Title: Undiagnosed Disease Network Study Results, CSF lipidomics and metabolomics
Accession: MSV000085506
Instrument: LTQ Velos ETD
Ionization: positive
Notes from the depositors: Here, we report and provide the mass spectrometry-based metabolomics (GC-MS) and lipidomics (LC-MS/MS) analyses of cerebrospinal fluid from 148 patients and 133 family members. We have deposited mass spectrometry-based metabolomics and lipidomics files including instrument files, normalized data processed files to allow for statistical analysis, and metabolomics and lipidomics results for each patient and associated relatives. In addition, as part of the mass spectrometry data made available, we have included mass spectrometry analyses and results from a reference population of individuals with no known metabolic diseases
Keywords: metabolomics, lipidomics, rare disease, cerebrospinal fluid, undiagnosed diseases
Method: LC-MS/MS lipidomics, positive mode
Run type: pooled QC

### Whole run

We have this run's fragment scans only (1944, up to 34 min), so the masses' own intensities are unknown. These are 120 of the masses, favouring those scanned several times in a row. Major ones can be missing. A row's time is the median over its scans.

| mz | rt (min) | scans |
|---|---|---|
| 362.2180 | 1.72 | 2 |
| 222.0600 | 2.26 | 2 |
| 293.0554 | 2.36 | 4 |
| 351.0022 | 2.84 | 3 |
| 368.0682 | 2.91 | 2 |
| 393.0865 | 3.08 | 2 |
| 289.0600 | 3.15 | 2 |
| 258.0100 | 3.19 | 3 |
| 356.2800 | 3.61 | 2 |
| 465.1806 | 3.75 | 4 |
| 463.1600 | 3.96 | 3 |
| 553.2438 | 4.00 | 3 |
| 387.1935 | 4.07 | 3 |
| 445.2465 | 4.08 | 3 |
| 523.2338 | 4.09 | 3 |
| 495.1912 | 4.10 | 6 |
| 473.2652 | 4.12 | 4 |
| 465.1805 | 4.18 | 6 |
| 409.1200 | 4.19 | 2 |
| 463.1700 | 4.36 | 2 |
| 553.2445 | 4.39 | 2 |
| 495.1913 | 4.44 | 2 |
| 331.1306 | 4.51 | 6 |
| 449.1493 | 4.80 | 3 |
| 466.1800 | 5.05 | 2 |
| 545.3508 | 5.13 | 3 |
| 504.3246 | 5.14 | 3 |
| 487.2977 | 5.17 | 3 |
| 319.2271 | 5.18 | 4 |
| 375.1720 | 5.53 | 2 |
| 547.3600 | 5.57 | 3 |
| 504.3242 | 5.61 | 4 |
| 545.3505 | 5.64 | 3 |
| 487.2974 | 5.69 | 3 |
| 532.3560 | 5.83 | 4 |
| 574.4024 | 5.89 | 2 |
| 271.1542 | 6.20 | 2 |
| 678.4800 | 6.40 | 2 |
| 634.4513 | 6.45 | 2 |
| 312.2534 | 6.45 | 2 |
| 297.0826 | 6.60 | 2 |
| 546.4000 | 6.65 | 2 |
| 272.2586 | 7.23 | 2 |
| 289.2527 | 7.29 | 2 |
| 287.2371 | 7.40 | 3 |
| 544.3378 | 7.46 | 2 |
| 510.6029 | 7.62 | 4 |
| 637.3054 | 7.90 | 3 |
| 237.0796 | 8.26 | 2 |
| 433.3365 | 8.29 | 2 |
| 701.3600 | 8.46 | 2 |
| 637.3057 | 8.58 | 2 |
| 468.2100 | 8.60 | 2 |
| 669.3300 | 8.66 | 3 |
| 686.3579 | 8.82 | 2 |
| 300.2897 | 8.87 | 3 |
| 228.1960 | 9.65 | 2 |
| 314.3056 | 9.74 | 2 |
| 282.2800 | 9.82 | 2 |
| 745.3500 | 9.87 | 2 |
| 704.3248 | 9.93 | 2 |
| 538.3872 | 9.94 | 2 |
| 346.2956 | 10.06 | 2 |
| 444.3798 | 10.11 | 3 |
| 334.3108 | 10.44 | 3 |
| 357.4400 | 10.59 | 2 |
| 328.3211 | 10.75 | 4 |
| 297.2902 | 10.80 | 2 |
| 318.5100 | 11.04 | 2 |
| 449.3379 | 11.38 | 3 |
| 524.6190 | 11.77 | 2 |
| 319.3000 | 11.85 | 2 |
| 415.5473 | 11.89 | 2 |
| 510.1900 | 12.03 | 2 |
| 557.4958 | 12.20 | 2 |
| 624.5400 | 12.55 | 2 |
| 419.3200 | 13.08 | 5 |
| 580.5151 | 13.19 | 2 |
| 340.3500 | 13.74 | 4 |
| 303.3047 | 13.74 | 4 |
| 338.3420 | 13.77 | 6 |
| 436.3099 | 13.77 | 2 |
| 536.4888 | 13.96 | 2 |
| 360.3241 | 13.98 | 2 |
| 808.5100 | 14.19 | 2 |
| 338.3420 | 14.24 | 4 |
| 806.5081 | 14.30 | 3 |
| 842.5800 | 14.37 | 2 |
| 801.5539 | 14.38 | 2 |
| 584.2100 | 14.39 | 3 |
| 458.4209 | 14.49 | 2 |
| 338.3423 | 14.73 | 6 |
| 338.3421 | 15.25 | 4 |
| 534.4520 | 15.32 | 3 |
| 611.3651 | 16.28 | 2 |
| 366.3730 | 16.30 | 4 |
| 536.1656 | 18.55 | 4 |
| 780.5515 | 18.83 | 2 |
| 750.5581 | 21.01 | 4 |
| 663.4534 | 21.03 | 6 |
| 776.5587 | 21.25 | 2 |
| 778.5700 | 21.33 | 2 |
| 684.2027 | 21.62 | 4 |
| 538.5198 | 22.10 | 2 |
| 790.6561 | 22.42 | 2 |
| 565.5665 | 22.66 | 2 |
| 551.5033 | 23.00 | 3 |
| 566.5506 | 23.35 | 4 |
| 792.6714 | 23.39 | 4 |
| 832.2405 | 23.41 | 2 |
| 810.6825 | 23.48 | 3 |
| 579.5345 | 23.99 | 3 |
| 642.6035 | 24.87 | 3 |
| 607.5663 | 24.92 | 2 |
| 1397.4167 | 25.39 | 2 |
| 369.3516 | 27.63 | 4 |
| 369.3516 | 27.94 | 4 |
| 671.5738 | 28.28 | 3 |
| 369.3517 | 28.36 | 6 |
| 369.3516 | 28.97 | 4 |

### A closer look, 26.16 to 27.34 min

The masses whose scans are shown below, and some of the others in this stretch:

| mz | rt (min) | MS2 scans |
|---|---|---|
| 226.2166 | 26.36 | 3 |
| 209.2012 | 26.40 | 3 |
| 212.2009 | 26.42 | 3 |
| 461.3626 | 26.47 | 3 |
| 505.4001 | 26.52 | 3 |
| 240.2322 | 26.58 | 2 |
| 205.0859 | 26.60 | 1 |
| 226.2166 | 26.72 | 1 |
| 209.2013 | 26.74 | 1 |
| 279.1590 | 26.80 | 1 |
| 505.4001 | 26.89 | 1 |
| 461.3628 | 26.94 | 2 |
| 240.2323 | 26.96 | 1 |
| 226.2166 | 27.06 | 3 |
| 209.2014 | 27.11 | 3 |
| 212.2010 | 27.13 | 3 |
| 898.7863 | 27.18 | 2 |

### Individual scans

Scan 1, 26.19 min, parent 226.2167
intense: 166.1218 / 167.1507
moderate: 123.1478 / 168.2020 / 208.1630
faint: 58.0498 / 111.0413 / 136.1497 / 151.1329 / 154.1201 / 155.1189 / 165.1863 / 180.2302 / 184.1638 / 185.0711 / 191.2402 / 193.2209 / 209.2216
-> Best ion formula, uncertain: C14H28NO+. A better scan would help confirm this.

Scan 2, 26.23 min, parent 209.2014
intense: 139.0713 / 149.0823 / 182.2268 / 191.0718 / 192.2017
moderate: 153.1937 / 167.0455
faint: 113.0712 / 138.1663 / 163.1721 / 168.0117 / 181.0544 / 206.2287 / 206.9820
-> Ion formula C13H25N2+; adduct and structure open. A better scan would help confirm this.

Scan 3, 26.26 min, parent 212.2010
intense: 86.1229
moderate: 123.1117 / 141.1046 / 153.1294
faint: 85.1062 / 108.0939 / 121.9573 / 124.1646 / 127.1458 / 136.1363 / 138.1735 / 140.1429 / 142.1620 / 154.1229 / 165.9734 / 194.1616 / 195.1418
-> Best ion formula, uncertain: C13H26NO+. Some main peaks are unassigned, so the spectrum may be mixed.

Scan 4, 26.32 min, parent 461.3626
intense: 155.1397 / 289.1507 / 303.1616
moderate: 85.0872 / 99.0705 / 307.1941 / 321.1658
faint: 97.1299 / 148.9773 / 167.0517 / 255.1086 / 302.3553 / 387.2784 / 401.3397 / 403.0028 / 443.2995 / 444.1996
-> Best ion formula, uncertain: C29H49O4+. This ion alone may not settle the call. Some main peaks are unassigned, so the spectrum may be mixed.

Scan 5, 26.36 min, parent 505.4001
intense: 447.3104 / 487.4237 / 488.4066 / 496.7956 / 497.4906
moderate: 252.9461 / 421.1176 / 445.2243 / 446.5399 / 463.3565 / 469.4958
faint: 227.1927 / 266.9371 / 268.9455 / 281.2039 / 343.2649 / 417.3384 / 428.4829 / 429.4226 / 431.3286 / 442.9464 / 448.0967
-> Best ion formula, uncertain: C30H53N2O4+. A better scan would help confirm this.

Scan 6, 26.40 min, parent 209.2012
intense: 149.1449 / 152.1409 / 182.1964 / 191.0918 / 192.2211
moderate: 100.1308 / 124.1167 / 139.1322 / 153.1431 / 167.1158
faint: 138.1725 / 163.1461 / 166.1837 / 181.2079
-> Ion formula C13H25N2+; adduct and structure open. A better scan would help confirm this.

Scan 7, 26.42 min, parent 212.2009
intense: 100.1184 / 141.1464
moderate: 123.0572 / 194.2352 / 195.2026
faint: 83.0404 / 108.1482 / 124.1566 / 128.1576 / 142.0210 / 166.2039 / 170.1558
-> Best ion formula, uncertain: C13H26NO+. A better scan would help confirm this.

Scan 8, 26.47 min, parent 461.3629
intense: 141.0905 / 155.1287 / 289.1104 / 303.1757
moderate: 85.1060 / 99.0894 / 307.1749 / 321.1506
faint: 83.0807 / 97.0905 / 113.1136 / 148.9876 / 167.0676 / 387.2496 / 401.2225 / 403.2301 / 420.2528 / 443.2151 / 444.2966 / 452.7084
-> Best ion formula, uncertain: C29H49O4+. A better scan would help confirm this. Some main peaks are unassigned, so the spectrum may be mixed.

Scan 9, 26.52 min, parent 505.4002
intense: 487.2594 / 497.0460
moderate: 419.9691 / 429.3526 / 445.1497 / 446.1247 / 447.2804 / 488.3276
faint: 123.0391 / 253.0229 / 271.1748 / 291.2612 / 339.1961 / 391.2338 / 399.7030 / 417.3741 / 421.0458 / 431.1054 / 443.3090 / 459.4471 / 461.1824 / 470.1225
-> Best ion formula, uncertain: C30H53N2O4+. A better scan would help confirm this.

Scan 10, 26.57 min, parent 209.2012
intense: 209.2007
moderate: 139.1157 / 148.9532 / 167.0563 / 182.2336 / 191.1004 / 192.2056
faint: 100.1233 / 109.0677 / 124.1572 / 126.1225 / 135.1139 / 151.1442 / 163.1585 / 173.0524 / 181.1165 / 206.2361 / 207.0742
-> Best ion formula, uncertain: C13H25N2+. A better scan would help confirm this.

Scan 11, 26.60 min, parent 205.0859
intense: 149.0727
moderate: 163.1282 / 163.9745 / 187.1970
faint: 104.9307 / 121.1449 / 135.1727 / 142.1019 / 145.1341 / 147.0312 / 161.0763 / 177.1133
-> Ion formula C12H13O3+; adduct and structure open. A better scan would help confirm this. Some main peaks are unassigned, so the spectrum may be mixed.

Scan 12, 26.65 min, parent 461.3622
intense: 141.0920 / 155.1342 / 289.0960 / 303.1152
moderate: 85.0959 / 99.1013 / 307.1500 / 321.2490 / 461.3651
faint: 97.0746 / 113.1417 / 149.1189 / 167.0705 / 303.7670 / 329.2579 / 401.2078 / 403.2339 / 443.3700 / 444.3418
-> Best ion formula, uncertain: C29H49O4+. A better scan would help confirm this. Some main peaks are unassigned, so the spectrum may be mixed.

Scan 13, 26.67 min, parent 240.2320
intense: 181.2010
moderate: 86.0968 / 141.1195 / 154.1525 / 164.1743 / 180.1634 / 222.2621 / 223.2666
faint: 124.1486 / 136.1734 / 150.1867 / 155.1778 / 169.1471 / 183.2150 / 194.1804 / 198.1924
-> Best ion formula, uncertain: C15H30NO+. A better scan would help confirm this.

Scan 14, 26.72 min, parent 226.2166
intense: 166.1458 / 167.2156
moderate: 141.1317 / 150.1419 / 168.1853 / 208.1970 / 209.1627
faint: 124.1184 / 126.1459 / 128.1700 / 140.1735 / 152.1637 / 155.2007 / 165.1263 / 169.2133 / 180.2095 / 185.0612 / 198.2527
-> Best ion formula, uncertain: C14H28NO+. A better scan would help confirm this.

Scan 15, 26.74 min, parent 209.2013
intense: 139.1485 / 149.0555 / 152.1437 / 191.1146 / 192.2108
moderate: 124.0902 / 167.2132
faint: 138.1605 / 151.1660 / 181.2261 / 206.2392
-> Ion C13H25N2+, likely [M+H]+ of C13H24N2; structure open.

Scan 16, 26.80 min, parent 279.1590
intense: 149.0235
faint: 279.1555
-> Ion C16H23O4+, likely [M+H]+ of C16H22O4; structure open. Estimated probability 0.78.
Candidates for C16H22O4 [M+H]+, with the chance of each: 30% Dibutyl phthalate, CCCCOC(=O)c1ccccc1C(=O)OCCCC; 6% Octyl hydrogen phthalate, CCCCCCCCOC(=O)c1ccccc1C(=O)O; 6% Diisobutyl phthalate, CC(C)COC(=O)c1ccccc1C(=O)OCC(C)C; 58% other
Peaks: 149.0235 C8H5O3+

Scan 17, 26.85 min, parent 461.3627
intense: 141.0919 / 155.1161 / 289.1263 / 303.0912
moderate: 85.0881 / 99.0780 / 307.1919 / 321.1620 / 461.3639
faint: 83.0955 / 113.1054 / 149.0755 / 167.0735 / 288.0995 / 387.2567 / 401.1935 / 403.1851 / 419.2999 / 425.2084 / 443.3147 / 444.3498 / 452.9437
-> Best ion formula, uncertain: C29H49O4+. A better scan would help confirm this. Some main peaks are unassigned, so the spectrum may be mixed.

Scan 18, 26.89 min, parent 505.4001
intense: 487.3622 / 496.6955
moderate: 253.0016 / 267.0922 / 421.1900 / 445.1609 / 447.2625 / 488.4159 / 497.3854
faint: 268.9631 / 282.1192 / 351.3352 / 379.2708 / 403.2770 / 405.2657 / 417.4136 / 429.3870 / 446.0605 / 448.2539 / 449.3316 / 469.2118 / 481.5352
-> Best ion formula, uncertain: C30H53N2O4+. A better scan would help confirm this.

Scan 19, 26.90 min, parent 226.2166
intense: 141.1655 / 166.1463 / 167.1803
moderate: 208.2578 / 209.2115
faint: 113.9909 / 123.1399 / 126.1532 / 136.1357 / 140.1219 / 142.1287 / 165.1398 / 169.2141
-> Best ion formula, uncertain: C14H28NO+. A better scan would help confirm this.

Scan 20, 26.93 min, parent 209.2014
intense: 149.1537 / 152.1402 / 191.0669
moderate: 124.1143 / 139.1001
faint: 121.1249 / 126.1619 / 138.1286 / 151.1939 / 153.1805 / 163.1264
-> Ion formula C13H25N2+; adduct and structure open. A better scan would help confirm this.

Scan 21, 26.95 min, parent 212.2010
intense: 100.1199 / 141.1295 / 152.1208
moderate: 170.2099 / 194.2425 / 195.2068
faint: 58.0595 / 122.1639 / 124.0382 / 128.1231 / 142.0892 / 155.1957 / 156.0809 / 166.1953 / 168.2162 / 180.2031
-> Best ion formula, uncertain: C13H26NO+.

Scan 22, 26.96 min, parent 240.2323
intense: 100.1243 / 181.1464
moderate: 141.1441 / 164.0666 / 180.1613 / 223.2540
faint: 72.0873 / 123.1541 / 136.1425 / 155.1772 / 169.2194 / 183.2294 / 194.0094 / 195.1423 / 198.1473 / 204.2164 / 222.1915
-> Best ion formula, uncertain: C15H30NO+.

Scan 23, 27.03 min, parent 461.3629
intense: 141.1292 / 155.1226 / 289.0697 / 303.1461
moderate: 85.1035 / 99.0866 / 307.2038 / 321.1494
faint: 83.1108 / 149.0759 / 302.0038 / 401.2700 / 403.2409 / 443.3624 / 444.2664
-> Best ion formula, uncertain: C29H49O4+. This ion alone may not settle the call. Some main peaks are unassigned, so the spectrum may be mixed.

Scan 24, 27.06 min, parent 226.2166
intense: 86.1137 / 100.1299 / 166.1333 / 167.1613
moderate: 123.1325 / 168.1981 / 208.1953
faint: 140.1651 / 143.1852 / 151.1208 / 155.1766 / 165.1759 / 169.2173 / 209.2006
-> Best ion formula, uncertain: C14H28NO+. A better scan would help confirm this. Some main peaks are unassigned, so the spectrum may be mixed.

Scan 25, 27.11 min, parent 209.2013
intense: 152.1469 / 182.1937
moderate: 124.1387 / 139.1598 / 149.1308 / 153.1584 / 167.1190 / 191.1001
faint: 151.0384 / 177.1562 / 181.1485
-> Ion formula C13H25N2+; adduct and structure open. A better scan would help confirm this. Some main peaks are unassigned, so the spectrum may be mixed.

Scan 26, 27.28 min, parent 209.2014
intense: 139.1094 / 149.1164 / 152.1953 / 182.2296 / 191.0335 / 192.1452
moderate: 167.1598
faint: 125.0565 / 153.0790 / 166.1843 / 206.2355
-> Best ion formula, uncertain: C13H25N2+. A better scan would help confirm this.

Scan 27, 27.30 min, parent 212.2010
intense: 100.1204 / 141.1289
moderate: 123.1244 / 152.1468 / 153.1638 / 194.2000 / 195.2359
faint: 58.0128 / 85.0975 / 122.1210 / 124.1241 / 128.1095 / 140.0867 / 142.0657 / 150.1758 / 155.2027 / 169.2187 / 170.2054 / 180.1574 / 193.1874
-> Best ion formula, uncertain: C13H26NO+. A better scan would help confirm this.

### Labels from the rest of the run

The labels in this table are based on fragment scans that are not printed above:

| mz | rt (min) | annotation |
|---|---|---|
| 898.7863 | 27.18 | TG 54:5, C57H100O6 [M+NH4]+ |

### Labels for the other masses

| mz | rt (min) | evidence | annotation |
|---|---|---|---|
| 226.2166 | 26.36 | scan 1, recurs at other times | tentatively C14H28NO+ (perhaps background, or a peak's tail) |
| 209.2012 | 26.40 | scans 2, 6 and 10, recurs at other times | probably C13H25N2+ (perhaps background, or a peak's tail) |
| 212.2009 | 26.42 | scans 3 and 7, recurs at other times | tentatively C13H26NO+ (the spectrum may be mixed) (perhaps background, or a peak's tail) |
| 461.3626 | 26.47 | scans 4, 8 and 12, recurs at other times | tentatively C29H49O4+ (the spectrum may be mixed) (perhaps background, or a peak's tail) |
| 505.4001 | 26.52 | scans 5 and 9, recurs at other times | tentatively C30H53N2O4+ (perhaps background, or a peak's tail) |
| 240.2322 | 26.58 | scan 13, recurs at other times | tentatively C15H30NO+ (perhaps background, or a peak's tail) |
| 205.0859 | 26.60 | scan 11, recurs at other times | probably C12H13O3+ (the spectrum may be mixed) (perhaps background, or a peak's tail) |
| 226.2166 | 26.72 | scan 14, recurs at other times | tentatively C14H28NO+ (perhaps background, or a peak's tail) |
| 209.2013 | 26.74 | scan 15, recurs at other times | probably C13H24N2 [M+H]+ (perhaps background, or a peak's tail) |
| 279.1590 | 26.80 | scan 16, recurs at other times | probably C16H22O4 [M+H]+ (perhaps background, or a peak's tail) |
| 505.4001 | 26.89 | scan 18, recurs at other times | tentatively C30H53N2O4+ (perhaps background, or a peak's tail) |
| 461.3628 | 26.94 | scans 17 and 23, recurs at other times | tentatively C29H49O4+ (the spectrum may be mixed) (perhaps background, or a peak's tail) |
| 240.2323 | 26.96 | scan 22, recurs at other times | tentatively C15H30NO+ (perhaps background, or a peak's tail) |
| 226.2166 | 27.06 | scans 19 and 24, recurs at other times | tentatively C14H28NO+ (perhaps background, or a peak's tail) |
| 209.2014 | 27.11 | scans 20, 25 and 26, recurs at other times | probably C13H25N2+ (perhaps background, or a peak's tail) |
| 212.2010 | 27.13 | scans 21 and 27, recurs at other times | tentatively C13H26NO+ (perhaps background, or a peak's tail) |